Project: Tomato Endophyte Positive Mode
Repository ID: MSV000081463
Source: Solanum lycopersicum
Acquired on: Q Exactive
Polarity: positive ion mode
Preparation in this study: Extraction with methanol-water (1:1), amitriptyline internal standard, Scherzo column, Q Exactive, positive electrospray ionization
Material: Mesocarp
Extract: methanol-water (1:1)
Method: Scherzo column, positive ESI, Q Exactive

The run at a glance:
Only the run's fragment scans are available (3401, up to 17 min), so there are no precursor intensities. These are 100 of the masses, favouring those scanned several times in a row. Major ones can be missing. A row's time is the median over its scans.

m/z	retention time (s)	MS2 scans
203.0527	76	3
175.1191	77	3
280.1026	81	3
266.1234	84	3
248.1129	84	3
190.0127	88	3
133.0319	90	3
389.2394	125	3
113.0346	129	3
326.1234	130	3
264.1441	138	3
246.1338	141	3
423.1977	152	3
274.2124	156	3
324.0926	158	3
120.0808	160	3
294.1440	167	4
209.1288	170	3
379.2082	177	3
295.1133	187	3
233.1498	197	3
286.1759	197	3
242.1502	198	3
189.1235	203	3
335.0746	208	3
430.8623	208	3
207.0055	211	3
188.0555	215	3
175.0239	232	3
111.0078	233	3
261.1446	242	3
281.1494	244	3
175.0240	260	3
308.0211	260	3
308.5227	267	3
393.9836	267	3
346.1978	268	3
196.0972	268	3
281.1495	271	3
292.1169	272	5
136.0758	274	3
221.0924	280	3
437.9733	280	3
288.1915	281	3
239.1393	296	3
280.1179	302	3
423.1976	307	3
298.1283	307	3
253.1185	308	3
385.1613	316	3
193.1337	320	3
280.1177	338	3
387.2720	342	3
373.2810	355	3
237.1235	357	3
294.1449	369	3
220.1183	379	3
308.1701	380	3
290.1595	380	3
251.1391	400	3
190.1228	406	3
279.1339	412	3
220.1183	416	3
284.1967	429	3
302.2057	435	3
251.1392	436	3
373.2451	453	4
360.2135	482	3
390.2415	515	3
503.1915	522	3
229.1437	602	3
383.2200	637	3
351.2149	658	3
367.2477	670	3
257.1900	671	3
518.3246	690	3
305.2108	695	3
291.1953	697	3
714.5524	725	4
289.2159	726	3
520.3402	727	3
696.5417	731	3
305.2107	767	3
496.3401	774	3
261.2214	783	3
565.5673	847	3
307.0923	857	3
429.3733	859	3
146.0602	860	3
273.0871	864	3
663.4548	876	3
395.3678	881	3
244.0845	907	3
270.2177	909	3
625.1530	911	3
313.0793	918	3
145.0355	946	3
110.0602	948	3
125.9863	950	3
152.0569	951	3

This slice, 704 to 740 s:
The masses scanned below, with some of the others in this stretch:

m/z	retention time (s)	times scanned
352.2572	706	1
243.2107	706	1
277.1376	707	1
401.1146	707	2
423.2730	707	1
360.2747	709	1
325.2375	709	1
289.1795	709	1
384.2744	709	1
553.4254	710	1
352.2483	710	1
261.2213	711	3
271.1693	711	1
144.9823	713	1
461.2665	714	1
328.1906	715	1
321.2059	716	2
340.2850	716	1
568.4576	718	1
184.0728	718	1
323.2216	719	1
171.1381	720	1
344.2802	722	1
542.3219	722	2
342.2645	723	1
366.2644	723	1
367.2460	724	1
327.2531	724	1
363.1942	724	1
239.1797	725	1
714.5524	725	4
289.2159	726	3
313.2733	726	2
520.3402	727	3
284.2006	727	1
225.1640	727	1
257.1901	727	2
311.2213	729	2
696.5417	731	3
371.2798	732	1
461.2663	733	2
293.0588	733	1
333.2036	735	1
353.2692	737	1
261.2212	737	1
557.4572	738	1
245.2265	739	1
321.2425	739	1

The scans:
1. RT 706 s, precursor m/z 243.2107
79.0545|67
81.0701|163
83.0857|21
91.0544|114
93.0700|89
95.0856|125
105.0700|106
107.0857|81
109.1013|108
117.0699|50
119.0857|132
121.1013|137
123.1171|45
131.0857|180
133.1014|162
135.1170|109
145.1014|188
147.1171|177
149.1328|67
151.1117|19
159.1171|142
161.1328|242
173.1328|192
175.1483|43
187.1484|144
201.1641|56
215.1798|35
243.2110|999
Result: Composition C18H27+; not identified further. (p = 1.00).
Peak formulas, by exact mass: 79.0545 C6H7+ loss of C12H20; 81.0701 C6H9+ loss of C12H18; 83.0857 C6H11+ loss of C12H16; 91.0544 C7H7+ loss of C11H20; 93.0700 C7H9+ loss of C11H18; 95.0856 C7H11+ loss of C11H16; 105.0700 C8H9+ loss of C10H18; 107.0857 C8H11+ loss of C10H16; 109.1013 C8H13+ loss of C10H14; 117.0699 C9H9+ loss of C9H18; 119.0857 C9H11+ loss of C9H16; 121.1013 C9H13+ loss of C9H14; 123.1171 C9H15+ loss of C9H12; 131.0857 C10H11+ loss of C8H16; 133.1014 C10H13+ loss of C8H14; 135.1170 C10H15+ loss of C8H12; 145.1014 C11H13+ loss of C7H14; 147.1171 C11H15+ loss of C7H12; 149.1328 C11H17+ loss of C7H10; 159.1171 C12H15+ loss of C6H12; 161.1328 C12H17+ loss of C6H10; 173.1328 C13H17+ loss of C5H10; 175.1483 C13H19+ loss of C5H8; 187.1484 C14H19+ loss of C4H8; 201.1641 C15H21+ loss of C3H6; 215.1798 C16H23+ loss of C2H4; 243.2110 C18H27+ (precursor)

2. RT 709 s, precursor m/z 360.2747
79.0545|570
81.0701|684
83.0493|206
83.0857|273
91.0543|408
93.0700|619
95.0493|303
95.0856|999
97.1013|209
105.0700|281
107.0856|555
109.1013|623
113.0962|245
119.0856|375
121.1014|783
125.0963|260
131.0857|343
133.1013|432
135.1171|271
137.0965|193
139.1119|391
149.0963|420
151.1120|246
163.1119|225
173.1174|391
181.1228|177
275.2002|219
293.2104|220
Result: Tentatively the lipid FA 18:2;O3 methyl ester (C19H34O5, [M+NH4]+). (p = 0.51).
Peak formulas, by exact mass: 79.0545 C6H7+; 81.0701 C6H9+; 83.0493 C5H7O+; 83.0857 C6H11+; 91.0543 C7H7+; 93.0700 C7H9+; 95.0493 C6H7O+; 95.0856 C7H11+; 97.1013 C7H13+; 105.0700 C8H9+; 107.0856 C8H11+; 109.1013 C8H13+; 113.0962 C7H13O+; 119.0856 C9H11+; 121.1014 C9H13+; 125.0963 C8H13O+; 131.0857 C10H11+; 133.1013 C10H13+; 135.1171 C10H15+; 137.0965 C9H13O+; 139.1119 C9H15O+; 149.0963 C10H13O+; 151.1120 C10H15O+; 163.1119 C11H15O+; 173.1174 C9H17O3+ loss of C10H21NO2; 181.1228 C11H17O2+; 275.2002 C18H27O2+; 293.2104 C18H29O3+

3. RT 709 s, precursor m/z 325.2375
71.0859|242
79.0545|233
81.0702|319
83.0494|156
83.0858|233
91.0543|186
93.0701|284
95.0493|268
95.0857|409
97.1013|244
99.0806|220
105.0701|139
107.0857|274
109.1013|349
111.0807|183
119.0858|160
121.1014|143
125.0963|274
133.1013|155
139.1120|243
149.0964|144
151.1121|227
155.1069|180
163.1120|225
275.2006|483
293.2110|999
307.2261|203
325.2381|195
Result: Comes out with scan 2, and the two masses fit one molecule, C19H34O5, as [M+NH4]+ there and [M+H-H2O]+ here. That would make the ion C19H33O4+.
Peak formulas, by exact mass: 71.0859 C5H11+; 79.0545 C6H7+; 81.0702 C6H9+; 83.0494 C5H7O+; 83.0858 C6H11+; 91.0543 C7H7+; 93.0701 C7H9+; 95.0493 C6H7O+; 95.0857 C7H11+; 97.1013 C7H13+; 99.0806 C6H11O+; 105.0701 C8H9+; 107.0857 C8H11+; 109.1013 C8H13+; 111.0807 C7H11O+; 119.0858 C9H11+; 121.1014 C9H13+; 125.0963 C8H13O+; 133.1013 C10H13+ loss of C9H20O4; 139.1120 C9H15O+ loss of C10H18O3; 149.0964 C10H13O+ loss of C9H20O3; 151.1121 C10H15O+ loss of C9H18O3; 155.1069 C9H15O2+ loss of C10H18O2; 163.1120 C11H15O+ loss of C8H18O3; 275.2006 C18H27O2+; 293.2110 C18H29O3+ loss of CH4O; 307.2261 C19H31O3+ loss of H2O; 325.2381 C19H33O4+ (precursor)

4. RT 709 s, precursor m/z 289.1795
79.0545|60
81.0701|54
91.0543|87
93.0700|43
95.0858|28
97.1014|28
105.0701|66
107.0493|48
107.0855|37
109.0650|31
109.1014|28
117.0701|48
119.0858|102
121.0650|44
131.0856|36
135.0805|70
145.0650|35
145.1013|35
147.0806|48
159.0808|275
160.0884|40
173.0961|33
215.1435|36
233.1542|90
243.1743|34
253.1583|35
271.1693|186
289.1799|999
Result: Composition C18H25O3+; not identified further. (p = 1.00).
Peak formulas, by exact mass: 79.0545 C6H7+; 81.0701 C6H9+; 91.0543 C7H7+ loss of C11H18O3; 93.0700 C7H9+ loss of C11H16O3; 95.0858 C7H11+ loss of C11H14O3; 97.1014 C7H13+ loss of C11H12O3; 105.0701 C8H9+ loss of C10H16O3; 107.0493 C7H7O+ loss of C11H18O2; 107.0855 C8H11+ loss of C10H14O3; 109.0650 C7H9O+ loss of C11H16O2; 109.1014 C8H13+ loss of C10H12O3; 117.0701 C9H9+ loss of C9H16O3; 119.0858 C9H11+ loss of C9H14O3; 121.0650 C8H9O+ loss of C10H16O2; 131.0856 C10H11+ loss of C8H14O3; 135.0805 C9H11O+ loss of C9H14O2; 145.0650 C10H9O+ loss of C8H16O2; 145.1013 C11H13+ loss of C7H12O3; 147.0806 C10H11O+ loss of C8H14O2; 159.0808 C11H11O+ loss of C7H14O2; 160.0884 C11H12O+•; 173.0961 C12H13O+ loss of C6H12O2; 215.1435 C15H19O+ loss of C3H6O2; 233.1542 C15H21O2+ loss of C3H4O; 243.1743 C17H23O+ loss of CH2O2; 253.1583 C18H21O+ loss of 2 H2O; 271.1693 C18H23O2+ loss of H2O; 289.1799 C18H25O3+ (precursor)

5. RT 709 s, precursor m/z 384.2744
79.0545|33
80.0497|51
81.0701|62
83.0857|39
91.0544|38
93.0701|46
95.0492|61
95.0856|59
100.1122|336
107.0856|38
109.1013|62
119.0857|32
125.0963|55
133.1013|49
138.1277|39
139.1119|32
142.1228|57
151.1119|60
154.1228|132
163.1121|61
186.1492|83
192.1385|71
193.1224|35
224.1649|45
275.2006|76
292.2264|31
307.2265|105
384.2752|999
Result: Tentative composition C21H38NO5+. (p = 0.70).
Peak formulas, by exact mass: 79.0545 C6H7+; 80.0497 C5H6N+; 81.0701 C6H9+; 83.0857 C6H11+; 91.0544 C7H7+; 93.0701 C7H9+; 95.0492 C6H7O+; 95.0856 C7H11+; 100.1122 C6H14N+; 107.0856 C8H11+; 109.1013 C8H13+; 119.0857 C9H11+; 125.0963 C8H13O+; 133.1013 C10H13+; 138.1277 C9H16N+; 139.1119 C9H15O+; 142.1228 C8H16NO+; 151.1119 C10H15O+; 154.1228 C9H16NO+; 163.1121 C11H15O+; 186.1492 C10H20NO2+ loss of C11H18O3; 192.1385 C12H18NO+ loss of C9H20O4; 193.1224 C12H17O2+ loss of C9H21NO3; 224.1649 C13H22NO2+ loss of C8H16O3; 275.2006 C18H27O2+; 292.2264 C18H30NO2+ loss of C3H8O3; 307.2265 C19H31O3+ loss of C2H7NO2; 384.2752 C21H38NO5+ (precursor)

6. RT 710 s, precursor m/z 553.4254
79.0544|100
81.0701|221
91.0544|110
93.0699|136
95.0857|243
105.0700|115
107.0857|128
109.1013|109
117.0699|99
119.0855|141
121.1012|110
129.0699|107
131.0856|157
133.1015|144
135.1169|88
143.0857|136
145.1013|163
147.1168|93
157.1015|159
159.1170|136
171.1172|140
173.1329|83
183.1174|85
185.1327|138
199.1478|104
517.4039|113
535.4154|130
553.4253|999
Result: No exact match. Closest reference: Panaxatriol, CC1(C)CCCC(C)(C2CCC3(C)C2C(O)CC2C4(C)CCC(O)C(C)(C)C4C(O)CC23C)O1 ([M+H]+ 477.3938), shifted by +76.0313 (+C6H4). That gives C36H56O4 ([M+H]+). The link is tentative.
Peak formulas, by exact mass: 79.0544 C6H7+; 81.0701 C6H9+; 91.0544 C7H7+; 93.0699 C7H9+; 95.0857 C7H11+; 105.0700 C8H9+; 107.0857 C8H11+; 109.1013 C8H13+; 117.0699 C9H9+; 119.0855 C9H11+; 121.1012 C9H13+; 131.0856 C10H11+; 133.1015 C10H13+; 135.1169 C10H15+; 143.0857 C11H11+; 145.1013 C11H13+; 147.1168 C11H15+; 157.1015 C12H13+; 159.1170 C12H15+; 171.1172 C13H15+; 173.1329 C13H17+; 183.1174 C14H15+; 185.1327 C14H17+; 199.1478 C15H19+; 553.4253 C36H57O4+ (precursor)

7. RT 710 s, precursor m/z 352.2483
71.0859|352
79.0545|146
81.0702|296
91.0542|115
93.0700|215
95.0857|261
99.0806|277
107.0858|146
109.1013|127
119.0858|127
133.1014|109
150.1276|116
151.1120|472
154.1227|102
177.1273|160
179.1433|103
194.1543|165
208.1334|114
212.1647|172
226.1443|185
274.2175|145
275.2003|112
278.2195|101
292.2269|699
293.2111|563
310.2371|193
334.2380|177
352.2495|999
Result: Composition C20H34NO4+; not identified further. (p = 0.99).
Peak formulas, by exact mass: 71.0859 C5H11+; 79.0545 C6H7+; 81.0702 C6H9+; 91.0542 C7H7+; 93.0700 C7H9+; 95.0857 C7H11+; 99.0806 C6H11O+; 107.0858 C8H11+; 109.1013 C8H13+; 119.0858 C9H11+; 133.1014 C10H13+; 150.1276 C10H16N+; 151.1120 C10H15O+; 154.1227 C9H16NO+ loss of C11H18O3; 177.1273 C12H17O+ loss of C8H17NO3; 179.1433 C12H19O+ loss of C8H15NO3; 194.1543 C12H20NO+ loss of C8H14O3; 208.1334 C12H18NO2+ loss of C8H16O2; 212.1647 C12H22NO2+ loss of C8H12O2; 226.1443 C12H20NO3+ loss of C8H14O; 274.2175 C18H28NO+ loss of C2H6O3; 275.2003 C18H27O2+ loss of C2H7NO2; 292.2269 C18H30NO2+ loss of C2H4O2; 293.2111 C18H29O3+ loss of C2H5NO; 310.2371 C18H32NO3+ loss of C2H2O; 334.2380 C20H32NO3+ loss of H2O; 352.2495 C20H34NO4+ (precursor)

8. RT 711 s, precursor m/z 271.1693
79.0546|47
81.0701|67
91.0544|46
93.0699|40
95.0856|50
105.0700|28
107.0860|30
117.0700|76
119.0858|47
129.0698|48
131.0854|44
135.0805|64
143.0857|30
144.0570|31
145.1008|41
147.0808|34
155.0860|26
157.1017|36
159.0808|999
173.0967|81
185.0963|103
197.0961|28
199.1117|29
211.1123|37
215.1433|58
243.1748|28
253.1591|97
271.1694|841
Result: Composition C18H23O2+; not identified further. (p = 1.00).
Peak formulas, by exact mass: 79.0546 C6H7+ loss of C12H16O2; 81.0701 C6H9+ loss of C12H14O2; 91.0544 C7H7+ loss of C11H16O2; 95.0856 C7H11+ loss of C11H12O2; 117.0700 C9H9+ loss of C9H14O2; 119.0858 C9H11+ loss of C9H12O2; 129.0698 C10H9+ loss of C8H14O2; 131.0854 C10H11+ loss of C8H12O2; 135.0805 C9H11O+ loss of C9H12O; 145.1008 C11H13+ loss of C7H10O2; 159.0808 C11H11O+ loss of C7H12O; 173.0967 C12H13O+ loss of C6H10O; 185.0963 C13H13O+ loss of C5H10O; 215.1433 C15H19O+ loss of C3H4O; 253.1591 C18H21O+ loss of H2O; 271.1694 C18H23O2+ (precursor)

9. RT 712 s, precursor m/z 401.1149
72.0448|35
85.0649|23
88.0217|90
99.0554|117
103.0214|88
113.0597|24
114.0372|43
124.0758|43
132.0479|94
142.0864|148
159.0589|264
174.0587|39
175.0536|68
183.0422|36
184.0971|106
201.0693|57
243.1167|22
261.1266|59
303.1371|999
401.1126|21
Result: Ion C13H26N2O8PS+, likely [M+H]+ of C13H25N2O8PS; structure open. (p = 1.00). Class: Carboxylic acids and derivatives.
Peak formulas, by exact mass: 88.0217 C3H6NS+; 99.0554 C4H7N2O+; 103.0214 C4H7OS+; 114.0372 C5H8NS+; 124.0758 C7H10NO+; 132.0479 C5H10NOS+; 142.0864 C7H12NO2+; 159.0589 C6H11N2OS+; 175.0536 C6H11N2O2S+; 184.0971 C9H14NO3+; 201.0693 C8H13N2O2S+; 261.1266 C11H21N2O3S+ loss of C2H5O5P; 303.1371 C13H23N2O4S+ loss of H3PO4; 401.1126 C13H26N2O8PS+ (precursor)
Candidates for C13H25N2O8PS [M+H]+, with the chance of each: S-acetylphosphopantotheine, CC(=O)SCCNC(=O)CCNC(=O)C(O)C(C)(C)COP(=O)(O)O 54%; not listed 46%

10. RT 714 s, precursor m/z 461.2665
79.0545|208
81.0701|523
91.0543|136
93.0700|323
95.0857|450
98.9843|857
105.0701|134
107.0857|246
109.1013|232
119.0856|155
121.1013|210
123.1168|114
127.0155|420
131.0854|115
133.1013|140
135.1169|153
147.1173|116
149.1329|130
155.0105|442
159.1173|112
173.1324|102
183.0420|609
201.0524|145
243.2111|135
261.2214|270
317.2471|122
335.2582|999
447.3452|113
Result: Ion C23H42O7P+, likely [M+H]+ of C23H41O7P; structure open. (p = 0.99). Class: Glycerophospholipids.
Peak formulas, by exact mass: 79.0545 C6H7+; 81.0701 C6H9+; 91.0543 C7H7+; 93.0700 C7H9+; 95.0857 C7H11+; 98.9843 H4O4P+; 105.0701 C8H9+; 107.0857 C8H11+; 109.1013 C8H13+; 119.0856 C9H11+; 121.1013 C9H13+; 123.1168 C9H15+; 127.0155 C2H8O4P+; 131.0854 C10H11+; 133.1013 C10H13+; 135.1169 C10H15+; 147.1173 C11H15+; 149.1329 C11H17+; 155.0105 C3H8O5P+; 159.1173 C12H15+; 173.1324 C13H17+; 183.0420 C5H12O5P+; 201.0524 C5H14O6P+; 243.2111 C18H27+; 261.2214 C18H29O+; 317.2471 C21H33O2+; 335.2582 C21H35O3+ loss of C2H7O4P
Candidates for C23H41O7P [M+H]+, with the chance of each: CCC=CCC=CCC=CCCCCCCCC(=O)OCC(O)COP(=O)(O)OCC 43%; CCC=CCC=CCC=CCCCCCCCC(=O)OC(CO)COP(=O)(O)OCC (in silico) 4%; not listed 53%

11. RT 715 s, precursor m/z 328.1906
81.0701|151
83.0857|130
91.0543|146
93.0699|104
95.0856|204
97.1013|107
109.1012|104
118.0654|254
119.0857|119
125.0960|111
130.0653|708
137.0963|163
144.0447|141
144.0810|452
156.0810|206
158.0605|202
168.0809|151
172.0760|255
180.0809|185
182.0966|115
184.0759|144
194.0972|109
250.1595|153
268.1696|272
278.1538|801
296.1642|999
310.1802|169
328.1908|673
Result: Composition C20H26NO3+; not identified further. (p = 0.99).
Peak formulas, by exact mass: 81.0701 C6H9+; 83.0857 C6H11+; 91.0543 C7H7+; 93.0699 C7H9+; 95.0856 C7H11+; 97.1013 C7H13+; 109.1012 C8H13+; 118.0654 C8H8N+; 119.0857 C9H11+; 125.0960 C8H13O+; 130.0653 C9H8N+ loss of C11H18O3; 137.0963 C9H13O+ loss of C11H13NO2; 144.0447 C9H6NO+ loss of C11H20O2; 144.0810 C10H10N+ loss of C10H16O3; 156.0810 C11H10N+ loss of C9H16O3; 158.0605 C10H8NO+ loss of C10H18O2; 168.0809 C12H10N+ loss of C8H16O3; 172.0760 C11H10NO+ loss of C9H16O2; 180.0809 C13H10N+ loss of C7H16O3; 182.0966 C13H12N+ loss of C7H14O3; 184.0759 C12H10NO+ loss of C8H16O2; 194.0972 C14H12N+ loss of C6H14O3; 250.1595 C18H20N+ loss of C2H6O3; 268.1696 C18H22NO+ loss of C2H4O2; 278.1538 C19H20NO+; 296.1642 C19H22NO2+ loss of CH4O; 310.1802 C20H24NO2+ loss of H2O; 328.1908 C20H26NO3+ (precursor)

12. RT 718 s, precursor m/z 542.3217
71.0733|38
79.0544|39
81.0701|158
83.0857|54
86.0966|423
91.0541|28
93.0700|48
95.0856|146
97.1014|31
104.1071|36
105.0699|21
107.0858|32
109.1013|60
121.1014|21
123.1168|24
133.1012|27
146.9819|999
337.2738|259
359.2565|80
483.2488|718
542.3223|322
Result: Ion C26H50NNaO7P+, likely [M+Na]+ of C26H50NO7P; structure open. (p = 0.98). Class: Glycerophospholipids.
Peak formulas, by exact mass: 81.0701 C6H9+; 83.0857 C6H11+; 86.0966 C5H12N+; 93.0700 C7H9+; 95.0856 C7H11+; 109.1013 C8H13+; 146.9819 C2H5NaO4P+; 337.2738 C21H37O3+; 359.2565 C21H36NaO3+ loss of C5H14NO4P; 483.2488 C23H41NaO7P+ loss of C3H9N; 542.3223 C26H50NNaO7P+ (precursor)

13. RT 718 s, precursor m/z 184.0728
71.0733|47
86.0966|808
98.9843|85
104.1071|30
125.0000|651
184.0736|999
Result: Composition C5H15NO4P+; not identified further. (p = 1.00).
Peak formulas, by exact mass: 86.0966 C5H12N+ loss of H3PO4; 98.9843 H4O4P+ loss of C5H11N; 125.0000 C2H6O4P+ loss of C3H9N; 184.0736 C5H15NO4P+ (precursor)

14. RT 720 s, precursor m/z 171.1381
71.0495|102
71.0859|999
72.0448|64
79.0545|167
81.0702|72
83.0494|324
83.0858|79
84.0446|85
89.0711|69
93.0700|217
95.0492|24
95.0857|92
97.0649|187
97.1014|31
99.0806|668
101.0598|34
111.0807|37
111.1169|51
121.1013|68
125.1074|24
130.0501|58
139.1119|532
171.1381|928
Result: Ion C10H19O2+, likely [M+H]+ of C10H18O2; structure open. (p = 0.85).
Peak formulas, by exact mass: 71.0495 C4H7O+ loss of C6H12O; 71.0859 C5H11+ loss of C5H8O2; 79.0545 C6H7+; 81.0702 C6H9+ loss of C4H10O2; 83.0494 C5H7O+ loss of C5H12O; 83.0858 C6H11+ loss of C4H8O2; 93.0700 C7H9+; 95.0857 C7H11+ loss of C3H8O2; 97.0649 C6H9O+ loss of C4H10O; 99.0806 C6H11O+ loss of C4H8O; 111.1169 C8H15+ loss of C2H4O2; 121.1013 C9H13+; 139.1119 C9H15O+ loss of CH4O; 171.1381 C10H19O2+ (precursor)

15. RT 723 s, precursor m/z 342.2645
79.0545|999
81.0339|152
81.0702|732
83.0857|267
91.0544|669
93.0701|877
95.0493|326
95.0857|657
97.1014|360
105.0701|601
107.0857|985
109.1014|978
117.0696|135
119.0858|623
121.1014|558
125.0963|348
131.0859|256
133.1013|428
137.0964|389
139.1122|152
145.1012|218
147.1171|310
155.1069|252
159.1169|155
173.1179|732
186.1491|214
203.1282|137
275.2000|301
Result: Composition C19H36NO4+; not identified further. (p = 1.00).
Peak formulas, by exact mass: 79.0545 C6H7+; 81.0339 C5H5O+; 81.0702 C6H9+; 83.0857 C6H11+; 91.0544 C7H7+; 93.0701 C7H9+; 95.0493 C6H7O+; 95.0857 C7H11+; 97.1014 C7H13+; 105.0701 C8H9+; 107.0857 C8H11+; 109.1014 C8H13+; 117.0696 C9H9+; 119.0858 C9H11+; 121.1014 C9H13+; 125.0963 C8H13O+; 131.0859 C10H11+; 133.1013 C10H13+; 137.0964 C9H13O+; 139.1122 C9H15O+; 145.1012 C11H13+; 147.1171 C11H15+; 155.1069 C9H15O2+ loss of C10H21NO2; 159.1169 C12H15+; 173.1179 C9H17O3+ loss of C10H19NO; 186.1491 C10H20NO2+ loss of C9H16O2; 203.1282 C10H19O4+ loss of C9H17N; 275.2000 C18H27O2+

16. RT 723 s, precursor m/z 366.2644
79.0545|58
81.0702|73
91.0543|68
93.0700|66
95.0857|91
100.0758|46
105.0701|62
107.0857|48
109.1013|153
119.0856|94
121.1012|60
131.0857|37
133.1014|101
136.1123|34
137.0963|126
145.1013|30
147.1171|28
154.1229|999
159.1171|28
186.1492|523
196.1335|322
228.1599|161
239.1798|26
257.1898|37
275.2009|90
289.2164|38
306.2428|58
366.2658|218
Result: Composition C21H36NO4+; not identified further. (p = 0.98).
Peak formulas, by exact mass: 79.0545 C6H7+; 81.0702 C6H9+; 91.0543 C7H7+; 93.0700 C7H9+; 95.0857 C7H11+; 100.0758 C5H10NO+; 105.0701 C8H9+; 107.0857 C8H11+; 109.1013 C8H13+; 119.0856 C9H11+; 121.1012 C9H13+; 133.1014 C10H13+; 137.0963 C9H13O+; 154.1229 C9H16NO+; 186.1492 C10H20NO2+ loss of C11H16O2; 196.1335 C11H18NO2+ loss of C10H18O2; 228.1599 C12H22NO3+ loss of C9H14O; 275.2009 C18H27O2+ loss of C3H9NO2; 306.2428 C19H32NO2+ loss of C2H4O2; 366.2658 C21H36NO4+ (precursor)

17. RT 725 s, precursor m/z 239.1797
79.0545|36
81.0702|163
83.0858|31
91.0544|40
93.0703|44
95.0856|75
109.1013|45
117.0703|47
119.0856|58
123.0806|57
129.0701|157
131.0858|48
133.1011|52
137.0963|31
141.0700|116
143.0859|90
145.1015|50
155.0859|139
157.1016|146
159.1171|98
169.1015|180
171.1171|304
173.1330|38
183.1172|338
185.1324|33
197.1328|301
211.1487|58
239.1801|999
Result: Composition C18H23+; not identified further. (p = 0.96).
Peak formulas, by exact mass: 79.0545 C6H7+ loss of C12H16; 81.0702 C6H9+ loss of C12H14; 83.0858 C6H11+ loss of C12H12; 91.0544 C7H7+ loss of C11H16; 93.0703 C7H9+ loss of C11H14; 95.0856 C7H11+ loss of C11H12; 109.1013 C8H13+ loss of C10H10; 117.0703 C9H9+ loss of C9H14; 119.0856 C9H11+ loss of C9H12; 129.0701 C10H9+ loss of C8H14; 131.0858 C10H11+ loss of C8H12; 133.1011 C10H13+ loss of C8H10; 141.0700 C11H9+ loss of C7H14; 143.0859 C11H11+ loss of C7H12; 145.1015 C11H13+ loss of C7H10; 155.0859 C12H11+ loss of C6H12; 157.1016 C12H13+ loss of C6H10; 159.1171 C12H15+ loss of C6H8; 169.1015 C13H13+ loss of C5H10; 171.1171 C13H15+ loss of C5H8; 173.1330 C13H17+ loss of C5H6; 183.1172 C14H15+ loss of C4H8; 185.1324 C14H17+ loss of C4H6; 197.1328 C15H17+ loss of C3H6; 211.1487 C16H19+ loss of C2H4; 239.1801 C18H23+ (precursor)

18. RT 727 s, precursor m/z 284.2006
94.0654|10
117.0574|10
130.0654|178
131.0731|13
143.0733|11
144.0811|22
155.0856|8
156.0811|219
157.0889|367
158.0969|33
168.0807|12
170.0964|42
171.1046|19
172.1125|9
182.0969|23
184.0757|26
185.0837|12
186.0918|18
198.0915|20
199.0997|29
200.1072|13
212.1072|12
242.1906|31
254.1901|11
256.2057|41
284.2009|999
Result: Ion C19H26NO+, likely [M+H]+ of C19H25NO; structure open. (p = 0.94).
Peak formulas, by exact mass: 130.0654 C9H8N+ loss of C10H18O; 144.0811 C10H10N+ loss of C9H16O; 156.0811 C11H10N+ loss of C8H16O; 157.0889 C11H11N+•; 158.0969 C11H12N+ loss of C8H14O; 170.0964 C12H12N+ loss of C7H14O; 182.0969 C13H12N+ loss of C6H14O; 184.0757 C12H10NO+ loss of C7H16; 186.0918 C12H12NO+ loss of C7H14; 198.0915 C13H12NO+ loss of C6H14; 242.1906 C17H24N+ loss of C2H2O; 256.2057 C18H26N+ loss of CO; 284.2009 C19H26NO+ (precursor)

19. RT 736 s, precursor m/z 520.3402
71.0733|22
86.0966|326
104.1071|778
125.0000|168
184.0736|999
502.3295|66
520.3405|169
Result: This mass peaks at the same time as that of scan 12, and the two masses fit one molecule, C26H50NO7P, as [M+Na]+ there and [M+H]+ here. lysophosphatidylcholine; LPC 18:2; C26H50NO7P; [M+H]+. Double-bond position and branching are not determined.
Peak formulas, by exact mass: 86.0966 C5H12N+; 104.1071 C5H14NO+; 125.0000 C2H6O4P+; 184.0736 C5H15NO4P+; 502.3295 C26H49NO6P+ loss of H2O; 520.3405 C26H51NO7P+ (precursor)

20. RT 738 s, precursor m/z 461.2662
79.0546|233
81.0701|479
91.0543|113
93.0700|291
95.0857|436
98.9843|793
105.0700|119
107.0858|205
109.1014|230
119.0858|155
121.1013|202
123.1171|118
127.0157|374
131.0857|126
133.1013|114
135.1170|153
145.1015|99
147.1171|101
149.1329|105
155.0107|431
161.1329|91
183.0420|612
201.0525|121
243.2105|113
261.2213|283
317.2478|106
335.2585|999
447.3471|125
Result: Ion C23H42O7P+, likely [M+H]+ of C23H41O7P; structure open. (p = 0.99). Class: Glycerophospholipids.
Peak formulas, by exact mass: 79.0546 C6H7+; 81.0701 C6H9+; 91.0543 C7H7+; 93.0700 C7H9+; 95.0857 C7H11+; 98.9843 H4O4P+; 105.0700 C8H9+; 107.0858 C8H11+; 109.1014 C8H13+; 119.0858 C9H11+; 121.1013 C9H13+; 123.1171 C9H15+; 127.0157 C2H8O4P+; 131.0857 C10H11+; 133.1013 C10H13+; 135.1170 C10H15+; 145.1015 C11H13+; 147.1171 C11H15+; 149.1329 C11H17+; 155.0107 C3H8O5P+; 161.1329 C12H17+; 183.0420 C5H12O5P+; 201.0525 C5H14O6P+; 243.2105 C18H27+; 261.2213 C18H29O+; 317.2478 C21H33O2+; 335.2585 C21H35O3+ loss of C2H7O4P
Candidates for C23H41O7P [M+H]+, with the chance of each: CCC=CCC=CCC=CCCCCCCCC(=O)OCC(O)COP(=O)(O)OCC 43%; CCC=CCC=CCC=CCCCCCCCC(=O)OC(CO)COP(=O)(O)OCC (in silico) 4%; not listed 53%

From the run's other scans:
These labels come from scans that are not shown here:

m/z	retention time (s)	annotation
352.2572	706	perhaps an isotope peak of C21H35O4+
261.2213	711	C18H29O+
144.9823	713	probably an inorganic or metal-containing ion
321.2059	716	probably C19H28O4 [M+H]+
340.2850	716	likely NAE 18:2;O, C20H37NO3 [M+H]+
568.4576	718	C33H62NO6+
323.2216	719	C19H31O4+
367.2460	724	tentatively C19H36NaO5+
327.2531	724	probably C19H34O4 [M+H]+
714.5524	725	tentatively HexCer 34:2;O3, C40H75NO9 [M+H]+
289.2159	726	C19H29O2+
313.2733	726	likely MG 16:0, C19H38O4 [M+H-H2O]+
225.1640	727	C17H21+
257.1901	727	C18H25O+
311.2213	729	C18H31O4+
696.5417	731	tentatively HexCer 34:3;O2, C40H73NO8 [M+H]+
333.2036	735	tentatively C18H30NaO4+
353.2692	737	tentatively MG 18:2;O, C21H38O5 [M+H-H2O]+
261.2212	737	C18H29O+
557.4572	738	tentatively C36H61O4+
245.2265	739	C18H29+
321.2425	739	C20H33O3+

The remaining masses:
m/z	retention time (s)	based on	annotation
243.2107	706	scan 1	C18H27+
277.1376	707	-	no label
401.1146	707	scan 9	probably C13H25N2O8PS [M+H]+
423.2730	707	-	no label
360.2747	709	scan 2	tentatively FA 18:2;O3 methyl ester, C19H34O5 [M+NH4]+
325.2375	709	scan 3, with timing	probably [M+H-H2O]+ of the molecule that gives 360.2747 (tentatively FA 18:2;O3 methyl ester)
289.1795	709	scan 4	C18H25O3+
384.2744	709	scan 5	tentatively C21H38NO5+
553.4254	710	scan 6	probably C36H56O4 [M+H]+
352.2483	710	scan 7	C20H34NO4+
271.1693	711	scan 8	C18H23O2+
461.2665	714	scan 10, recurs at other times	probably C23H41O7P [M+H]+ (perhaps background, or a peak's tail)
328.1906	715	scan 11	C20H26NO3+
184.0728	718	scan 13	C5H15NO4P+
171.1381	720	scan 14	probably C10H18O2 [M+H]+
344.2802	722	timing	probably [M+NH4]+ of the molecule that gives 327.2531 (C19H34O4)
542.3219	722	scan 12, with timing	probably [M+Na]+ of the molecule that gives 520.3402 (LPC 18:2)
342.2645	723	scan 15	C19H36NO4+
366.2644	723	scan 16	C21H36NO4+
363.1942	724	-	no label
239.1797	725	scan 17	C18H23+
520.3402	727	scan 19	LPC 18:2, C26H50NO7P [M+H]+
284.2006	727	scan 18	probably C19H25NO [M+H]+
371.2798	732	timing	probably [M+H]+ of the molecule that gives 353.2692 (tentatively MG 18:2;O)
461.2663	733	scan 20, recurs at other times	probably C23H41O7P [M+H]+ (perhaps background, or a peak's tail)
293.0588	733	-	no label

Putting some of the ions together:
- At 709 s, 2 masses probably come from one molecule, tentatively FA 18:2;O3 methyl ester (C19H34O5): 360.2747 [M+NH4]+ and 325.2375 [M+H-H2O]+.
- At 724 s, 2 masses probably come from one molecule, C19H34O4: 327.2531 [M+H]+ and 344.2802 [M+NH4]+.
- At 727 s, 2 masses probably come from one molecule, LPC 18:2 (C26H50NO7P): 520.3402 [M+H]+ and 542.3219 [M+Na]+.
- At 737 s, 2 masses probably come from one molecule, tentatively MG 18:2;O (C21H38O5): 353.2692 [M+H-H2O]+ and 371.2798 [M+H]+.